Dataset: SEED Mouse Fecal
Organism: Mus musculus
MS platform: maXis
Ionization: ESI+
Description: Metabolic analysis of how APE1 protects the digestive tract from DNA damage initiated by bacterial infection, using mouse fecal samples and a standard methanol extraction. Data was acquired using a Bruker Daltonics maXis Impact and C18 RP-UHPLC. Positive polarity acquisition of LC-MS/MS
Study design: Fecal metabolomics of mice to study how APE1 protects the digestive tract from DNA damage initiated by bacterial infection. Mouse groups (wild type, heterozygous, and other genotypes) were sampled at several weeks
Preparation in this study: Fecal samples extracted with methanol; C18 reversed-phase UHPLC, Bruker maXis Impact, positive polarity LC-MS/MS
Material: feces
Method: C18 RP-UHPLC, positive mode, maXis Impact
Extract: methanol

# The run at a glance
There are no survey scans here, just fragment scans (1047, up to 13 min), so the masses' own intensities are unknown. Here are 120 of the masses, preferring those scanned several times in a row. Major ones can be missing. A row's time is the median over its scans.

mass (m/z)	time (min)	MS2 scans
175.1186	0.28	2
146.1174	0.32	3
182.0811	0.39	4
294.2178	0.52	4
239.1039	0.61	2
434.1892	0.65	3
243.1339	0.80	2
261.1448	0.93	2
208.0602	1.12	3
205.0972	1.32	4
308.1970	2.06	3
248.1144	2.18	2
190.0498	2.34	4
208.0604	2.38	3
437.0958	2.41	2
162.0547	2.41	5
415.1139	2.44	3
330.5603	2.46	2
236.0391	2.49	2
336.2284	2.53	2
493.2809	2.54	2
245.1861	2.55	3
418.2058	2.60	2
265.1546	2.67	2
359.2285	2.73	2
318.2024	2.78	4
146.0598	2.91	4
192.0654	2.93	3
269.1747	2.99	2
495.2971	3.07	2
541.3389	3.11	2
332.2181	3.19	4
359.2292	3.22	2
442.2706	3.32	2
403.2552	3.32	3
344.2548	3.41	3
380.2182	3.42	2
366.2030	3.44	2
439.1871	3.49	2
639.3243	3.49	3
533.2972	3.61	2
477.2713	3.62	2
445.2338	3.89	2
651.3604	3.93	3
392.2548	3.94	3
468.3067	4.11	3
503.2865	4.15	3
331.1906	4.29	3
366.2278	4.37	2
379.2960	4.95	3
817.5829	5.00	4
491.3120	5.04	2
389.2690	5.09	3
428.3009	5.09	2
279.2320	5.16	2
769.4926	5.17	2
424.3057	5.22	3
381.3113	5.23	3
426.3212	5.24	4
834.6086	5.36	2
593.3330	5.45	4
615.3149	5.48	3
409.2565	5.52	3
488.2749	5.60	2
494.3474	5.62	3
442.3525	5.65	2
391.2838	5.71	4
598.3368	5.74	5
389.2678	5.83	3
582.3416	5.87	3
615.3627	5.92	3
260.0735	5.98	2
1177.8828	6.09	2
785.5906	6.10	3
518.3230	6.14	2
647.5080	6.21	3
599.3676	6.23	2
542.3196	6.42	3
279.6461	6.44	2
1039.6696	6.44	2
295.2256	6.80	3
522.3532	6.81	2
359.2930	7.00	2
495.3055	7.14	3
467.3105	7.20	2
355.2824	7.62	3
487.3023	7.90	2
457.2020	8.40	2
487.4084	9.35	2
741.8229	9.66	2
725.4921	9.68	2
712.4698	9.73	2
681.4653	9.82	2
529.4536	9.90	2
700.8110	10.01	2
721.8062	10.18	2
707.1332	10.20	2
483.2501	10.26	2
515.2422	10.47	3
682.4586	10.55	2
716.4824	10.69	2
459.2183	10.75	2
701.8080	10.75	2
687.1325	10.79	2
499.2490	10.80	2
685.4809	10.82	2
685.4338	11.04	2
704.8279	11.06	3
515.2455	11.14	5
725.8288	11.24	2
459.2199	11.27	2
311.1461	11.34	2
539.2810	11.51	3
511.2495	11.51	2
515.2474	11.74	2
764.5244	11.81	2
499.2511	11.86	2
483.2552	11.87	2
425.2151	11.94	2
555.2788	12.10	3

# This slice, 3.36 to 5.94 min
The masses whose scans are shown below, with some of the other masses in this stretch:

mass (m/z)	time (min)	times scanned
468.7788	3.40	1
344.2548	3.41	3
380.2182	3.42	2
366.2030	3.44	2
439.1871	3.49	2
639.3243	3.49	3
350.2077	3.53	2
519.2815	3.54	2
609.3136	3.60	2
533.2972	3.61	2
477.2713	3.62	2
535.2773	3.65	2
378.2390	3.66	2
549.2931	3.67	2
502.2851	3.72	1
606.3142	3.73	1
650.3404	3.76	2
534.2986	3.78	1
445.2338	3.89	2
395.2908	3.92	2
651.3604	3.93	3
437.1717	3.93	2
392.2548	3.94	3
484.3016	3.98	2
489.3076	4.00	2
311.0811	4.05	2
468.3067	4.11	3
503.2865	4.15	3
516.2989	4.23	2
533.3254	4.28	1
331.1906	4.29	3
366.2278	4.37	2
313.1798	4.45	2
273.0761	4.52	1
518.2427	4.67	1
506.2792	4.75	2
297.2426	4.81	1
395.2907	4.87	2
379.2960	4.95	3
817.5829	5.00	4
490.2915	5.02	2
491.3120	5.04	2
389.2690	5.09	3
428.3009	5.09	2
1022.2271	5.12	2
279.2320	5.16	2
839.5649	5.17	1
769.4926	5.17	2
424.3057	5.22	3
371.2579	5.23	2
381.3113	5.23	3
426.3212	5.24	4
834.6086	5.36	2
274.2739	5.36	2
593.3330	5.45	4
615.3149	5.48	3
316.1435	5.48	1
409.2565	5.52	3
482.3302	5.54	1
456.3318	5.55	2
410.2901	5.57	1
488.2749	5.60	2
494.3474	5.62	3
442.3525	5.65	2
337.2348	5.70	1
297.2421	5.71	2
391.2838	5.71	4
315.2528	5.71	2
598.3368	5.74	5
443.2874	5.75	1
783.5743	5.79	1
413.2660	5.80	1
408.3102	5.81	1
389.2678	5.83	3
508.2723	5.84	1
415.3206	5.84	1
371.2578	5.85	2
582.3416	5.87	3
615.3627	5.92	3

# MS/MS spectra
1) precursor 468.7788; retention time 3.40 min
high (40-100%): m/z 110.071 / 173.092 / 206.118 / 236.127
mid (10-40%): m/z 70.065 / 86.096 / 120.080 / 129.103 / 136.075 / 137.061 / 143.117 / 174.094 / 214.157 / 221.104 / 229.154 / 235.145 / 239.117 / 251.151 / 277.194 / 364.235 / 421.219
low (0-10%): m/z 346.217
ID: Fragments with one fitting formula: 129.103 C6H13N2O+, 120.080 C8H10N+, 86.096 C5H12N+, 70.065 C4H8N+. Possible markers: 120.080 (phenylalanine immonium), 86.096 (leucine or isoleucine immonium), 70.065 (proline immonium).

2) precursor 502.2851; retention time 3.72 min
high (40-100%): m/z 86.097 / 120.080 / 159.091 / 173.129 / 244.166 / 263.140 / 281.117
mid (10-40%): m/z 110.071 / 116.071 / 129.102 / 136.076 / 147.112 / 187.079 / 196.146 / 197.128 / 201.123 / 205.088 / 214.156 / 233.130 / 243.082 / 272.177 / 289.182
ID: Fragments with one fitting formula: 136.076 C8H10NO+, 116.071 C5H10NO2+, 86.097 C5H12N+. Possible markers: 136.076 (tyrosine immonium), 86.097 (leucine or isoleucine immonium).

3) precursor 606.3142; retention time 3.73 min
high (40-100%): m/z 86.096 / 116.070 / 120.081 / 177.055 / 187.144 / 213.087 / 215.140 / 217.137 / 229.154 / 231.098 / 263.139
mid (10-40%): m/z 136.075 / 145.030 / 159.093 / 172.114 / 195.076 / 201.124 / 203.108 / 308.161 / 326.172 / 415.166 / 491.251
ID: Fragments with one fitting formula: 120.081 C8H10N+, 116.070 C5H10NO2+, 86.096 C5H12N+. Possible markers: 120.081 (phenylalanine immonium), 86.096 (leucine or isoleucine immonium).

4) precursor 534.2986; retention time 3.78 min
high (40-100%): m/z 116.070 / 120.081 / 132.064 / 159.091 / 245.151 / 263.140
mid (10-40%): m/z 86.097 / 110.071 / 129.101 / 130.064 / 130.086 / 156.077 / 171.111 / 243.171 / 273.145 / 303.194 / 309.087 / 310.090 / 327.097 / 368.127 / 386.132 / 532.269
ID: Fragments with one fitting formula: 132.064 C5H10NO3+, 120.081 C8H10N+, 116.070 C5H10NO2+, 86.097 C5H12N+. Possible markers: 120.081 (phenylalanine immonium), 86.097 (leucine or isoleucine immonium).

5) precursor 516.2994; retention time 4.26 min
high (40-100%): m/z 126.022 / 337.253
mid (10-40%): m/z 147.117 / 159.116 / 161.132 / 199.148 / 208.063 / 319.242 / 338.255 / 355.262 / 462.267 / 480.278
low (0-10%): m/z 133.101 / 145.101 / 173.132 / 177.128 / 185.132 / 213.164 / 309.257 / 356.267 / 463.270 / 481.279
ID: Putatively taurohyocholic acid (C26H45NO7S, [M+H]+): CC(CCC(=O)NCCS(=O)(=O)O)C1CCC2C3C(O)C(O)C4CC(O)CCC4(C)C3CCC12C Regioisomers cannot be ruled out by MS2.
Peak assignments:
480.278 = C26H42NO5S+ (loss of 2 H2O)
462.267 = C26H40NO4S+ (loss of 3 H2O)
309.257 = C23H33+
213.164 = C16H21+
208.063 = C7H14NO4S+ from *C(C)CCC(=O)NCCS(=O)(=O)O
199.148 = C15H19+
185.132 = C14H17+
177.128 = C12H17O+
173.132 = C13H17+
161.132 = C12H17+
159.116 = C12H15+
147.117 = C11H15+
145.101 = C11H13+
133.101 = C10H13+
126.022 = C2H8NO3S+

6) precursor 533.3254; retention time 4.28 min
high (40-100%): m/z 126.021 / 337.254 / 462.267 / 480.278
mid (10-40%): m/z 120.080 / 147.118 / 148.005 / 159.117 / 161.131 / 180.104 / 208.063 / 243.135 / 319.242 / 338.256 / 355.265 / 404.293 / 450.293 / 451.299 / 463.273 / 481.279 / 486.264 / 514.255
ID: Appears at about the same time as scan 5, and together they fit one molecule, C26H45NO7S, as [M+H]+ there and [M+NH4]+ here. [M+NH4]+ of C26H45NO7S; probably taurohyocholic acid, CC(CCC(=O)NCCS(=O)(=O)O)C1CCC2C3C(O)C(O)C4CC(O)CCC4(C)C3CCC12C or a near isomer. (p = 0.78).
Peak assignments:
480.278 = C26H42NO5S+ (loss of 2 H2O + NH3)
463.273 = C23H43O7S+ (loss of C3H6N2)
462.267 = C26H40NO4S+
243.135 = C11H19N2O4+
208.063 = C7H14NO4S+
180.104 = C7H18NO2S+
161.131 = C12H17+
159.117 = C12H15+
148.005 = C4H6NO3S+
147.118 = C11H15+
126.021 = C2H8NO3S+
120.080 = C8H10N+
Ranked candidates for C26H45NO7S [M+NH4]+:
taurohyocholic acid, CC(CCC(=O)NCCS(=O)(=O)O)C1CCC2C3C(O)C(O)C4CC(O)CCC4(C)C3CCC12C: 40%
CC(CCC(=O)NCCS(=O)(=O)O)C1CCC2C3(O)CCC4CC(O)CCC4(C)C3CC(O)C12C: 14%
other: 46%

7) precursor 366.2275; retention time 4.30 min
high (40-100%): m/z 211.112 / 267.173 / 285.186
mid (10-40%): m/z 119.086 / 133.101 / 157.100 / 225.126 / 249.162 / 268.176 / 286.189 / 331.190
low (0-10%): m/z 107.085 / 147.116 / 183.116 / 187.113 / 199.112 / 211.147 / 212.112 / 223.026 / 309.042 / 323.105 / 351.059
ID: Likely formula C20H28O5 ([M+NH4]+, ion C20H32NO5+). (p = 0.80).
Peak assignments:
331.190 = C20H27O4+ (loss of H2O + NH3)
285.186 = C19H25O2+
267.173 = C19H23O+
249.162 = C19H21+
199.112 = C14H15O+
187.113 = C13H15O+
183.116 = C14H15+
157.100 = C12H13+
147.116 = C11H15+
133.101 = C10H13+
119.086 = C9H11+
107.085 = C8H11+
Ranked candidates for C20H28O5 [M+NH4]+:
CC(CO)c1cc2c(cc1O)C1(C)C(O)CCC(C)(C(=O)O)C1CC2: 8%
CC(O)(CO)c1ccc2c(c1)C(O)CC1C(C)(C(=O)O)CCCC21C (in silico): 4%
other: 88%

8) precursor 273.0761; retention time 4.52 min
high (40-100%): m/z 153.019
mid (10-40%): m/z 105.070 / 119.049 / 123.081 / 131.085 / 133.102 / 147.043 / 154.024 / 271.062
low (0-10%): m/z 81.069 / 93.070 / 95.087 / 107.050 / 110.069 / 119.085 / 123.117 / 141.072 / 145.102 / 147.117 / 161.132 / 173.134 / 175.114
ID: [M+H]+ of C15H12O5; probably naringenin, O=C1CC(c2ccc(O)cc2)Oc2cc(O)cc(O)c21 or a near isomer. (p = 0.83).
Peak assignments:
153.019 = C7H5O4+
147.043 = C9H7O2+
119.049 = C8H7O+
107.050 = C7H7O+
105.070 = C8H9+
93.070 = C7H9+
Ranked candidates for C15H12O5 [M+H]+:
naringenin, O=C1CC(c2ccc(O)cc2)Oc2cc(O)cc(O)c21: 20%
Naringenin chalcone, O=C(C=Cc1ccc(O)cc1)c1c(O)cc(O)cc1O: 10%
other: 70%

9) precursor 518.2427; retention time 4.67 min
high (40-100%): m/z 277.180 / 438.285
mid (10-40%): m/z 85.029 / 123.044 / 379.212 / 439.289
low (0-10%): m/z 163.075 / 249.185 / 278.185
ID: Likely formula C24H39NO9S ([M+H]+, ion C24H40NO9S+). (p = 0.82).
Peak assignments:
438.285 = C24H40NO6+ (loss of SO3)
249.185 = C16H25O2+
163.075 = C10H11O2+
123.044 = C7H7O2+
85.029 = C4H5O2+
Ranked candidates for C24H39NO9S [M+H]+:
C[N+](C)(C)CC(CC(=O)[O-])OC(=O)CCCCCCCCCCc1cc(O)cc(OS(=O)(=O)O)c1 (in silico): 22%
other: 78%

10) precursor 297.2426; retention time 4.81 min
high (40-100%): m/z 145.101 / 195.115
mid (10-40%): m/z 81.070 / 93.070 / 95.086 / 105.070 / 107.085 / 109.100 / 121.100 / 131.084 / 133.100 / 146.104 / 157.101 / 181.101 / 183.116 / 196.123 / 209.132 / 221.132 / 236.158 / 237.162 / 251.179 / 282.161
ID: Best ion formula, uncertain: C18H33O3+. This ion alone may not settle the call. (p = 0.69).
Peak assignments:
157.101 = C12H13+
145.101 = C11H13+
133.100 = C10H13+
131.084 = C10H11+
121.100 = C9H13+
109.100 = C8H13+
107.085 = C8H11+
105.070 = C8H9+
95.086 = C7H11+
93.070 = C7H9+
81.070 = C6H9+

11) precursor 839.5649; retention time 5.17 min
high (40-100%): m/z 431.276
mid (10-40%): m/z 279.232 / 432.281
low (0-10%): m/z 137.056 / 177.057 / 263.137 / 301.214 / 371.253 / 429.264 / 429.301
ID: Best ion formula, uncertain: C48H80NaO10+. (p = 0.85).
Peak assignments:
429.301 = C27H41O4+
429.264 = C26H37O5+
371.253 = C22H36NaO3+
279.232 = C18H31O2+
137.056 = C6H10NaO2+

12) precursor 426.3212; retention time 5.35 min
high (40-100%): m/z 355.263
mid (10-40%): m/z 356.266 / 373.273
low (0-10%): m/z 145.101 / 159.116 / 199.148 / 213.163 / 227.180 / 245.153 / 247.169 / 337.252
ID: [M+NH4]+ of C24H40O5. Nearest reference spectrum cholic acid, CC(CCC(=O)O)C1CCC2C3C(O)CC4CC(O)CCC4(C)C3CC(O)C12C; the fit is partial, so an isomer is as likely.
Peak assignments:
373.273 = C24H37O3+ (loss of 2 H2O + NH3)
355.263 = C24H35O2+
337.252 = C24H33O+
227.180 = C17H23+
213.163 = C16H21+
199.148 = C15H19+
159.116 = C12H15+
145.101 = C11H13+

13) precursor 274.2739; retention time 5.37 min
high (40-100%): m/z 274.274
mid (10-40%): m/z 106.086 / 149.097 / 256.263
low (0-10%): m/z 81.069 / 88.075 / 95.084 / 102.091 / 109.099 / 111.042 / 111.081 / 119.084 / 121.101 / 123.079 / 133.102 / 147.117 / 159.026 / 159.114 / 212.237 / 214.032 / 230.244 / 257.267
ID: Likely formula C16H35NO2 ([M+H]+, ion C16H36NO2+). (p = 0.84).
Peak assignments:
274.274 = precursor
256.263 = C16H34NO+ (loss of H2O)
212.237 = C14H30N+ (loss of C2H6O2)
121.101 = C9H13+
111.081 = C7H11O+
106.086 = C4H12NO2+
102.091 = C5H12NO+
95.084 = C7H11+
88.075 = C4H10NO+
81.069 = C6H9+
Ranked candidates:
Lauryldiethanolamine, CCCCCCCCCCCCN(CCO)CCO as [M+H]+: 48%
Palmitic acid, CCCCCCCCCCCCCCCC(=O)O as [M+NH4]+: 11%
other: 41%

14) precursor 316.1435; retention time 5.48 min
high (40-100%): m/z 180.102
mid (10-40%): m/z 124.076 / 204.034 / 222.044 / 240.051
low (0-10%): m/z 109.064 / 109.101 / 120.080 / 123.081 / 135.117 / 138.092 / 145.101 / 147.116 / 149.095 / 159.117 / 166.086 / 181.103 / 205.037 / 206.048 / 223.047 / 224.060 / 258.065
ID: Fragments with one fitting formula: 159.117 C12H15+, 147.116 C11H15+, 145.101 C11H13+, 138.092 C8H12NO+, 135.117 C10H15+, 123.081 C8H11O+, 120.080 C8H10N+.

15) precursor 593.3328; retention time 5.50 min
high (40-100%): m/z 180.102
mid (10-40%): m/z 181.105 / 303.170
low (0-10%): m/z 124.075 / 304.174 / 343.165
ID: Tentatively Urobilinogen, CCC1=C(C)C(Cc2[nH]c(Cc3[nH]c(CC4NC(=O)C(C)=C4CC)c(C)c3CCC(=O)O)c(CCC(=O)O)c2C)NC1=O (C33H44N4O6, [M+H]+). (p = 0.65).
Peak assignments:
343.165 = C19H23N2O4+
303.170 = C17H23N2O3+
180.102 = C10H14NO2+
124.075 = C7H10NO+
Ranked candidates for C33H44N4O6 [M+H]+:
Urobilinogen, CCC1=C(C)C(Cc2[nH]c(Cc3[nH]c(CC4NC(=O)C(C)=C4CC)c(C)c3CCC(=O)O)c(CCC(=O)O)c2C)NC1=O: 65%
CCC1=C(C)C(Cc2[nH]c(Cc3[nH]c(CC4NC(=O)C(CC)=C4C)c(C)c3CCC(=O)O)c(CCC(=O)O)c2C)NC1=O: 6%
other: 29%

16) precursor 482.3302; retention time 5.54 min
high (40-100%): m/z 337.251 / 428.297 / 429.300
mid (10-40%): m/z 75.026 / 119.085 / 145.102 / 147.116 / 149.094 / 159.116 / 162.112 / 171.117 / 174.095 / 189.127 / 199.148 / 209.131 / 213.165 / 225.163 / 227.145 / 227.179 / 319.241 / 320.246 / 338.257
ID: Tentatively CSCCNC(=O)CCC(C)C1CCC2C3C(O)CC4CC(O)CCC4(C)C3CC(O)C12C (C27H47NO4S, [M+H]+). (p = 0.52).
Peak assignments:
428.297 = C27H42NOS+ (loss of 3 H2O)
337.251 = C24H33O+
319.241 = C24H31+
227.179 = C17H23+
227.145 = C13H23OS+
225.163 = C17H21+
209.131 = C16H17+
199.148 = C15H19+
189.127 = C13H17O+
174.095 = C8H16NOS+
171.117 = C13H15+
162.112 = C7H16NO3+
159.116 = C12H15+
149.094 = C10H13O+
147.116 = C11H15+
145.102 = C11H13+
119.085 = C9H11+
75.026 = C3H7S+
Ranked candidates for C27H47NO4S [M+H]+:
CSCCNC(=O)CCC(C)C1CCC2C3C(O)CC4CC(O)CCC4(C)C3CC(O)C12C: 52%
CSCCNC(=O)CCC(C)C1CCC2C3C(O)C(O)C4CC(O)CCC4(C)C3CCC12C: 9%
other: 39%

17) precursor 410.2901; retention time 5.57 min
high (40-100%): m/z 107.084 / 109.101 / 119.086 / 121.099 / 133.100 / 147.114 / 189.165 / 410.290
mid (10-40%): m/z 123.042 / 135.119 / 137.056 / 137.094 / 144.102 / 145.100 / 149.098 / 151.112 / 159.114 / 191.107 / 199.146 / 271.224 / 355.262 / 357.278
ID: Best ion formula, uncertain: C23H40NO5+. (p = 0.56).
Peak assignments:
410.290 = precursor
271.224 = C16H31O3+
199.146 = C15H19+
191.107 = C12H15O2+
189.165 = C14H21+
151.112 = C10H15O+
145.100 = C11H13+
144.102 = C7H14NO2+
137.094 = C9H13O+
133.100 = C10H13+
123.042 = C7H7O2+
119.086 = C9H11+
109.101 = C8H13+

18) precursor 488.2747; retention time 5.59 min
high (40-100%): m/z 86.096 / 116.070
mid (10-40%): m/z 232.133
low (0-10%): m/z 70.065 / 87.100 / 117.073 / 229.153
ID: Likely formula C26H37N3O6 ([M+H]+, ion C26H38N3O6+). (p = 0.77).
Peak assignments:
232.133 = C14H18NO2+
229.153 = C11H21N2O3+
116.070 = C5H10NO2+
86.096 = C5H12N+
70.065 = C4H8N+

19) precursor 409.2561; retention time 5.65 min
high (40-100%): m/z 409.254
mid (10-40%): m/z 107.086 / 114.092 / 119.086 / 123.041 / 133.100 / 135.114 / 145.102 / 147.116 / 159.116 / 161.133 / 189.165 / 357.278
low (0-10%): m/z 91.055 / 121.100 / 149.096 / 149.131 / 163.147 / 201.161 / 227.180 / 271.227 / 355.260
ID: Best ion formula, uncertain: C23H37O6+. A better scan would help confirm this. (p = 0.75).
Peak assignments:
409.254 = precursor
271.227 = C16H31O3+
227.180 = C17H23+
189.165 = C14H21+
163.147 = C12H19+
161.133 = C12H17+
159.116 = C12H15+
149.131 = C11H17+
149.096 = C10H13O+
147.116 = C11H15+
145.102 = C11H13+
133.100 = C10H13+
121.100 = C9H13+
119.086 = C9H11+
107.086 = C8H11+
91.055 = C7H7+
Ranked candidates for C23H36O6 [M+H]+:
Mevinic acid, CCC(C)C(=O)OC1CCC=C2C=CC(C)C(CCC(O)CC(O)CC(=O)O)C21: 15%
other: 85%

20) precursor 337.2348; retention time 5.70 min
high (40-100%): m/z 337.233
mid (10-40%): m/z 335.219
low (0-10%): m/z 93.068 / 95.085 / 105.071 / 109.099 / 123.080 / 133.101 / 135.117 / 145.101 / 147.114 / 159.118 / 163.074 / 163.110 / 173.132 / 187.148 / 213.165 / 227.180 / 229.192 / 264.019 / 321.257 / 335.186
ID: Best ion formula, uncertain: C20H33O4+. A better scan would help confirm this.

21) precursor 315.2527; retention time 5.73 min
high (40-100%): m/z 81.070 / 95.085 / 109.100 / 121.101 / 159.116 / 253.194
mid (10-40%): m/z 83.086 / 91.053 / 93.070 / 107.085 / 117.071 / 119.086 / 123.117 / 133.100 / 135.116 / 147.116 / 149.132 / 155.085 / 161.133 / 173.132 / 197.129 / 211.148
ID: Likely formula C18H34O4 ([M+H]+, ion C18H35O4+). (p = 0.86).
Peak assignments:
173.132 = C13H17+
161.133 = C12H17+
159.116 = C12H15+
149.132 = C11H17+
147.116 = C11H15+
135.116 = C10H15+
133.100 = C10H13+
123.117 = C9H15+
121.101 = C9H13+
119.086 = C9H11+
117.071 = C9H9+
109.100 = C8H13+
107.085 = C8H11+
95.085 = C7H11+
93.070 = C7H9+
91.053 = C7H7+
83.086 = C6H11+
81.070 = C6H9+
Ranked candidates for C18H34O4 [M+H]+:
18-hydroxy-(9,10)-epoxy-octadecanoate, O=C(O)CCCCCCCC1OC1CCCCCCCCO: 11%
other: 89%

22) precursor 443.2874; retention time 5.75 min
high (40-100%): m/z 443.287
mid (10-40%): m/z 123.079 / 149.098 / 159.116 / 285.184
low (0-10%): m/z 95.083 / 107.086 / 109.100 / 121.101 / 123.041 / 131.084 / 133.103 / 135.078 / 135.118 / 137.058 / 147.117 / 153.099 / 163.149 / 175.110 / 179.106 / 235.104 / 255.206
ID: Fragments with one fitting formula: 163.149 C12H19+, 159.116 C12H15+, 147.117 C11H15+, 135.118 C10H15+, 121.101 C9H13+, 107.086 C8H11+.

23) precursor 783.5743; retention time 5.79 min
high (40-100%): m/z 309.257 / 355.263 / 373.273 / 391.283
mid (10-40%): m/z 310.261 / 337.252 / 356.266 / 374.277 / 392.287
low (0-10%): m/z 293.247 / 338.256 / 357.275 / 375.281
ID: Best ion formula, uncertain: C48H79O8+. The call may need more than this one scan. (p = 0.51).
Peak assignments:
391.283 = C24H39O4+
373.273 = C24H37O3+
357.275 = C24H37O2+
355.263 = C24H35O2+
337.252 = C24H33O+
309.257 = C23H33+
293.247 = C19H33O2+
Ranked candidates for C48H78O8 [M+H]+:
CC(CCC(=O)O)C1CCC2C3C(O)CC4CC(OC(=O)CCC(C)C5CCC6C7C(O)CC8CC(O)CCC8(C)C7CC(O)C56C)CCC4(C)C3CCC12C: 17%
CC(CCC(=O)OC1CCC2(C)C(C1)CC(O)C1C2CC(O)C2(C)C(C(C)CCC(=O)O)CCC12)C1CCC2C3CCC4CC(O)CCC4(C)C3CC(O)C12C: 4%
CC(CCC(=O)OC1CCC2(C)C(C1)CC(O)C1C2CC(O)C2(C)C(C(C)CCC(=O)O)CCC12)C1CCC2C3C(O)CC4CC(O)CCC4(C)C3CCC12C: 3%
other: 76%

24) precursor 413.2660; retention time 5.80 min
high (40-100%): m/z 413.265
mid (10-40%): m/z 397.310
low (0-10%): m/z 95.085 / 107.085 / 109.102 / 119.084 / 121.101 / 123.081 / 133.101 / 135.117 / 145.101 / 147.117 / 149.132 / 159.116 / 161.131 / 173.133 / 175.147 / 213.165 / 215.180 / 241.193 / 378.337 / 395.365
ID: Ion formula C24H38NaO4+; adduct and structure open. (p = 0.97). Likely class: Steroids and steroid derivatives.
Peak assignments:
413.265 = precursor
215.180 = C16H23+
175.147 = C13H19+
173.133 = C13H17+
161.131 = C12H17+
159.116 = C12H15+
149.132 = C11H17+
147.117 = C11H15+
145.101 = C11H13+
135.117 = C10H15+
133.101 = C10H13+
123.081 = C8H11O+
121.101 = C9H13+
109.102 = C8H13+
107.085 = C8H11+
95.085 = C7H11+

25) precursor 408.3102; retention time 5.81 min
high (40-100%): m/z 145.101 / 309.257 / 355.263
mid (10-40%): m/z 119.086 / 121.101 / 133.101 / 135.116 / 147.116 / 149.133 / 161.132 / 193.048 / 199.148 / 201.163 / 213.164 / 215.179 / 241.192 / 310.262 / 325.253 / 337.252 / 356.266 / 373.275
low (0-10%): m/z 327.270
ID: Tentatively 12-Ketolithocholic acid, CC(CCC(=O)O)C1CCC2C3CCC4CC(O)CCC4(C)C3CC(=O)C12C (C24H38O4, [M+NH4]+). (p = 0.56).
Peak assignments:
373.275 = C24H37O3+ (loss of H2O + NH3)
355.263 = C24H35O2+ (loss of 2 H2O + NH3)
337.252 = C24H33O+
327.270 = C23H35O+
325.253 = C23H33O+
309.257 = C23H33+
215.179 = C16H23+
213.164 = C16H21+
201.163 = C15H21+
199.148 = C15H19+
193.048 = C10H9O4+
161.132 = C12H17+
149.133 = C11H17+
147.116 = C11H15+
145.101 = C11H13+
135.116 = C10H15+
133.101 = C10H13+
121.101 = C9H13+
119.086 = C9H11+
Ranked candidates for C24H38O4 [M+NH4]+:
12-Ketolithocholic acid, CC(CCC(=O)O)C1CCC2C3CCC4CC(O)CCC4(C)C3CC(=O)C12C: 56%
7beta-Hydroxy-12-oxo-5beta-cholan-24-oic Acid, CC(CCC(=O)O)C1CCC2C3C(O)CC4CCCCC4(C)C3CC(=O)C12C: 7%
3a,7k-chenodeoxy-cholic-acid, CC(CCC(=O)O)C1CCC2C3C(=O)CC4CC(O)CCC4(C)C3CCC12C: 6%
other: 31%

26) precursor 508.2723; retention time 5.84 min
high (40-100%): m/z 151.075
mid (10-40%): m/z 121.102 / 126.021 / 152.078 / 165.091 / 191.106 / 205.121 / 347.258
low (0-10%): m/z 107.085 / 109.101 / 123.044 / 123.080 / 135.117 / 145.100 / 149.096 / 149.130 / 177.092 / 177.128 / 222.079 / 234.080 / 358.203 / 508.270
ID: Likely formula C27H41NO6S ([M+H]+, ion C27H42NO6S+). (p = 0.88).
Peak assignments:
508.270 = precursor
234.080 = C9H16NO4S+
222.079 = C8H16NO4S+
205.121 = C13H17O2+
191.106 = C12H15O2+
177.128 = C12H17O+
177.092 = C11H13O2+
165.091 = C10H13O2+
151.075 = C9H11O2+
149.096 = C10H13O+
145.100 = C11H13+
135.117 = C10H15+
126.021 = C2H8NO3S+
123.080 = C8H11O+
123.044 = C7H7O2+
121.102 = C9H13+
109.101 = C8H13+
107.085 = C8H11+
Ranked candidates for C27H41NO6S [M+H]+:
CC(=CCCC1(C)CCc2cc(O)c(C)c(C)c2O1)CCC=C(C)CCC(=O)NCCS(=O)(=O)O (in silico): 21%
other: 79%

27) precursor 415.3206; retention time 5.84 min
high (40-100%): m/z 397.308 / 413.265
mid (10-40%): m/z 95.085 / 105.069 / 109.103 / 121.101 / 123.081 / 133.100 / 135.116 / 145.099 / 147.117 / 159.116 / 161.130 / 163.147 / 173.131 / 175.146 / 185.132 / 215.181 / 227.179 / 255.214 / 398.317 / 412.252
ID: Likely formula C27H46O5 ([M+H-2H2O]+, ion C27H43O3+). A better scan would help confirm this. (p = 0.76).
Peak assignments:
397.308 = C27H41O2+ (loss of H2O)
227.179 = C17H23+
185.132 = C14H17+
175.146 = C13H19+
173.131 = C13H17+
163.147 = C12H19+
159.116 = C12H15+
147.117 = C11H15+
135.116 = C10H15+
133.100 = C10H13+
123.081 = C8H11O+
121.101 = C9H13+
105.069 = C8H9+
95.085 = C7H11+
Ranked candidates for C27H46O5 [M+H-2H2O]+:
1beta,3alpha,7alpha-trihydroxy-5beta-cholestan-26-oic acid, CC(CCCC(C)C1CCC2C3C(O)CC4CC(O)CC(O)C4(C)C3CCC12C)C(=O)O: 27%
CC(CCCC(C)C1CCC2C3C(O)C(O)C4CC(O)CCC4(C)C3CCC12C)C(=O)O: 22%
CC(CCCC(C)C1CCC2C3CC(O)C4(O)CC(O)CCC4(C)C3CCC12C)C(=O)O: 4%
CC(CCCC(C)C1CC(O)C2C3C(O)CC4CC(O)CCC4(C)C3CCC12C)C(=O)O: 3%
other: 44%

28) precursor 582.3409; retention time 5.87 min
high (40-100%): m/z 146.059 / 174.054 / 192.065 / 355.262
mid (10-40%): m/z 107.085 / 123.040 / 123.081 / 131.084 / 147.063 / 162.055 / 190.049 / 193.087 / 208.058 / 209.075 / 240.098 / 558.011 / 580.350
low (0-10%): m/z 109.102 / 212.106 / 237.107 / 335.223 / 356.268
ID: Fragments with one fitting formula: 123.081 C8H11O+, 109.102 C8H13+, 107.085 C8H11+.

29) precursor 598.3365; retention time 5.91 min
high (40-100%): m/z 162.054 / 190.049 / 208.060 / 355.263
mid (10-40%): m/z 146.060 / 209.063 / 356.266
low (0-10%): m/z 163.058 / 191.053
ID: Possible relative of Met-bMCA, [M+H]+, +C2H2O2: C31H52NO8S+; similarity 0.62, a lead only.

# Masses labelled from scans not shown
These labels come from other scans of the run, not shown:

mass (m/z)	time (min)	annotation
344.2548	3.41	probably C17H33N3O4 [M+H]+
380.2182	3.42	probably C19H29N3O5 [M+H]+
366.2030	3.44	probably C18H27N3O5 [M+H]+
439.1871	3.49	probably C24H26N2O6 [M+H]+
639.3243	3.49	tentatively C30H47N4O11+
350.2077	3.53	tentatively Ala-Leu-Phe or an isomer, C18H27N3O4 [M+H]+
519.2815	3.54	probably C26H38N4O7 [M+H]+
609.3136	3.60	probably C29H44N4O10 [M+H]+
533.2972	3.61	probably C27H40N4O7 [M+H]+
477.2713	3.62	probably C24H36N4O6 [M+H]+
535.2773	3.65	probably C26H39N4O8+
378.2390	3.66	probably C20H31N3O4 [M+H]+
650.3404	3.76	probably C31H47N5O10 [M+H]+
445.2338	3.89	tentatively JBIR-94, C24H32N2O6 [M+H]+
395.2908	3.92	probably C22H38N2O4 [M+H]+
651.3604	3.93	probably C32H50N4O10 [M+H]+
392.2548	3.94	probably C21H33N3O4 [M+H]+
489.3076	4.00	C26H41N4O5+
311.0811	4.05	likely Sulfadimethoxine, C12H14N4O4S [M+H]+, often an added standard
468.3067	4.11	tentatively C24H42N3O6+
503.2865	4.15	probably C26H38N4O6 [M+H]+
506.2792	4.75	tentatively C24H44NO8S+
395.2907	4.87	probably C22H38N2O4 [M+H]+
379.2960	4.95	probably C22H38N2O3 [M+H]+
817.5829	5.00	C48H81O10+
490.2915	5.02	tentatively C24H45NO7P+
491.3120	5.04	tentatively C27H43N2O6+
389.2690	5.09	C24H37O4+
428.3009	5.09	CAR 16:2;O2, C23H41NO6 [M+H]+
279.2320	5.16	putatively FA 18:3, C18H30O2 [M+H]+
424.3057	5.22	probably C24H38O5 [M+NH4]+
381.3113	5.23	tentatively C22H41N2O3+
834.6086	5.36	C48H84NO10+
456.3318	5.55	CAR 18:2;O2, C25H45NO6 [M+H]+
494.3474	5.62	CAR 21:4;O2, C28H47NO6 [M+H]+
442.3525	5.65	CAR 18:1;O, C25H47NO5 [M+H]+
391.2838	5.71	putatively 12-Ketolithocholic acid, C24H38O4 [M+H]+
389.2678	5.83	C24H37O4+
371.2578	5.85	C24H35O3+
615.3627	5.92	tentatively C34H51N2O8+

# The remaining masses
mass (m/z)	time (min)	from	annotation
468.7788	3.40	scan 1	no label
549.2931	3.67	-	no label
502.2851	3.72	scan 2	no label
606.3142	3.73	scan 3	no label
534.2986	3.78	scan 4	no label
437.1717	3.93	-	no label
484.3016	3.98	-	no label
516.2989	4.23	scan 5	putatively taurohyocholic acid, C26H45NO7S [M+H]+
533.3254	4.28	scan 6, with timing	probably [M+NH4]+ of the molecule that gives 516.2989 (putatively taurohyocholic acid)
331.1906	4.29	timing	probably [M+H-H2O]+ of the molecule that gives 366.2278 (C20H28O5)
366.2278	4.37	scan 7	probably C20H28O5 [M+NH4]+
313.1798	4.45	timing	probably [M+H-2H2O]+ of the molecule that gives 366.2278 (C20H28O5)
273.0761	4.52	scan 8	likely naringenin or an isomer, C15H12O5 [M+H]+
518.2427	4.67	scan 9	probably C24H39NO9S [M+H]+
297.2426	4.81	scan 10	tentatively C18H33O3+
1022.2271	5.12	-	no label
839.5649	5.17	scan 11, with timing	probably [2M+Na]+ of the molecule that gives 426.3212 (tentatively cholic acid or an isomer)
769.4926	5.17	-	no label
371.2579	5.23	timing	probably [M+H-2H2O]+ of the molecule that gives 424.3057 (C24H38O5)
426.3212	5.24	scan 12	tentatively cholic acid or an isomer, C24H40O5 [M+NH4]+
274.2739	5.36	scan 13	probably C16H35NO2 [M+H]+
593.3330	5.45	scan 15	tentatively Urobilinogen, C33H44N4O6 [M+H]+
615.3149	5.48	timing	probably [M+Na]+ of the molecule that gives 593.3330 (tentatively Urobilinogen)
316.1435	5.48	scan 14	no label
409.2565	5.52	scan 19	tentatively C23H37O6+
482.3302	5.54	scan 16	tentatively CSCCNC(=O)CCC(C)C1CCC2C3C(O)CC4CC(O)CCC4(C)C3CC(O)C12C, C27H47NO4S [M+H]+
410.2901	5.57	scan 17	tentatively C23H40NO5+
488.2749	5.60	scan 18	probably C26H37N3O6 [M+H]+
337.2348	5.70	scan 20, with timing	tentatively C20H33O4+, though it may just be [M+Na]+ of the molecule that gives 315.2528 (C18H34O4)
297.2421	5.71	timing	probably [M+H-H2O]+ of the molecule that gives 315.2528 (C18H34O4)
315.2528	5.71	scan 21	probably C18H34O4 [M+H]+
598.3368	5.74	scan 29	no label
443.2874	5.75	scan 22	no label
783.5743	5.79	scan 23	tentatively C48H79O8+
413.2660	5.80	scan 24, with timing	probably [M+Na]+ of the molecule that gives 408.3102 (tentatively 12-Ketolithocholic acid)
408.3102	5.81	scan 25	tentatively 12-Ketolithocholic acid, C24H38O4 [M+NH4]+
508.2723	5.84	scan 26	probably C27H41NO6S [M+H]+
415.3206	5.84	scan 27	probably C27H46O5 [M+H-2H2O]+
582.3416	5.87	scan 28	no label

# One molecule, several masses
- At 4.23 min, 2 masses probably come from one molecule, putatively taurohyocholic acid (C26H45NO7S): 516.2989 [M+H]+ and 533.3254 [M+NH4]+.
- At 4.37 min, 3 masses probably come from one molecule, C20H28O5: 366.2278 [M+NH4]+, 331.1906 [M+H-H2O]+ and 313.1798 [M+H-2H2O]+.
- At 5.22 min, 2 masses probably come from one molecule, C24H38O5: 424.3057 [M+NH4]+ and 371.2579 [M+H-2H2O]+.
- At 5.24 min, 2 masses probably come from one molecule, tentatively cholic acid or an isomer (C24H40O5): 426.3212 [M+NH4]+ and 839.5649 [2M+Na]+.
- At 5.45 min, 2 masses probably come from one molecule, tentatively Urobilinogen (C33H44N4O6): 593.3330 [M+H]+ and 615.3149 [M+Na]+.
- At 5.71 min, 2 masses probably come from one molecule, C18H34O4: 315.2528 [M+H]+ and 297.2421 [M+H-H2O]+.
- At 5.81 min, 2 masses probably come from one molecule, tentatively 12-Ketolithocholic acid (C24H38O4): 408.3102 [M+NH4]+ and 413.2660 [M+Na]+.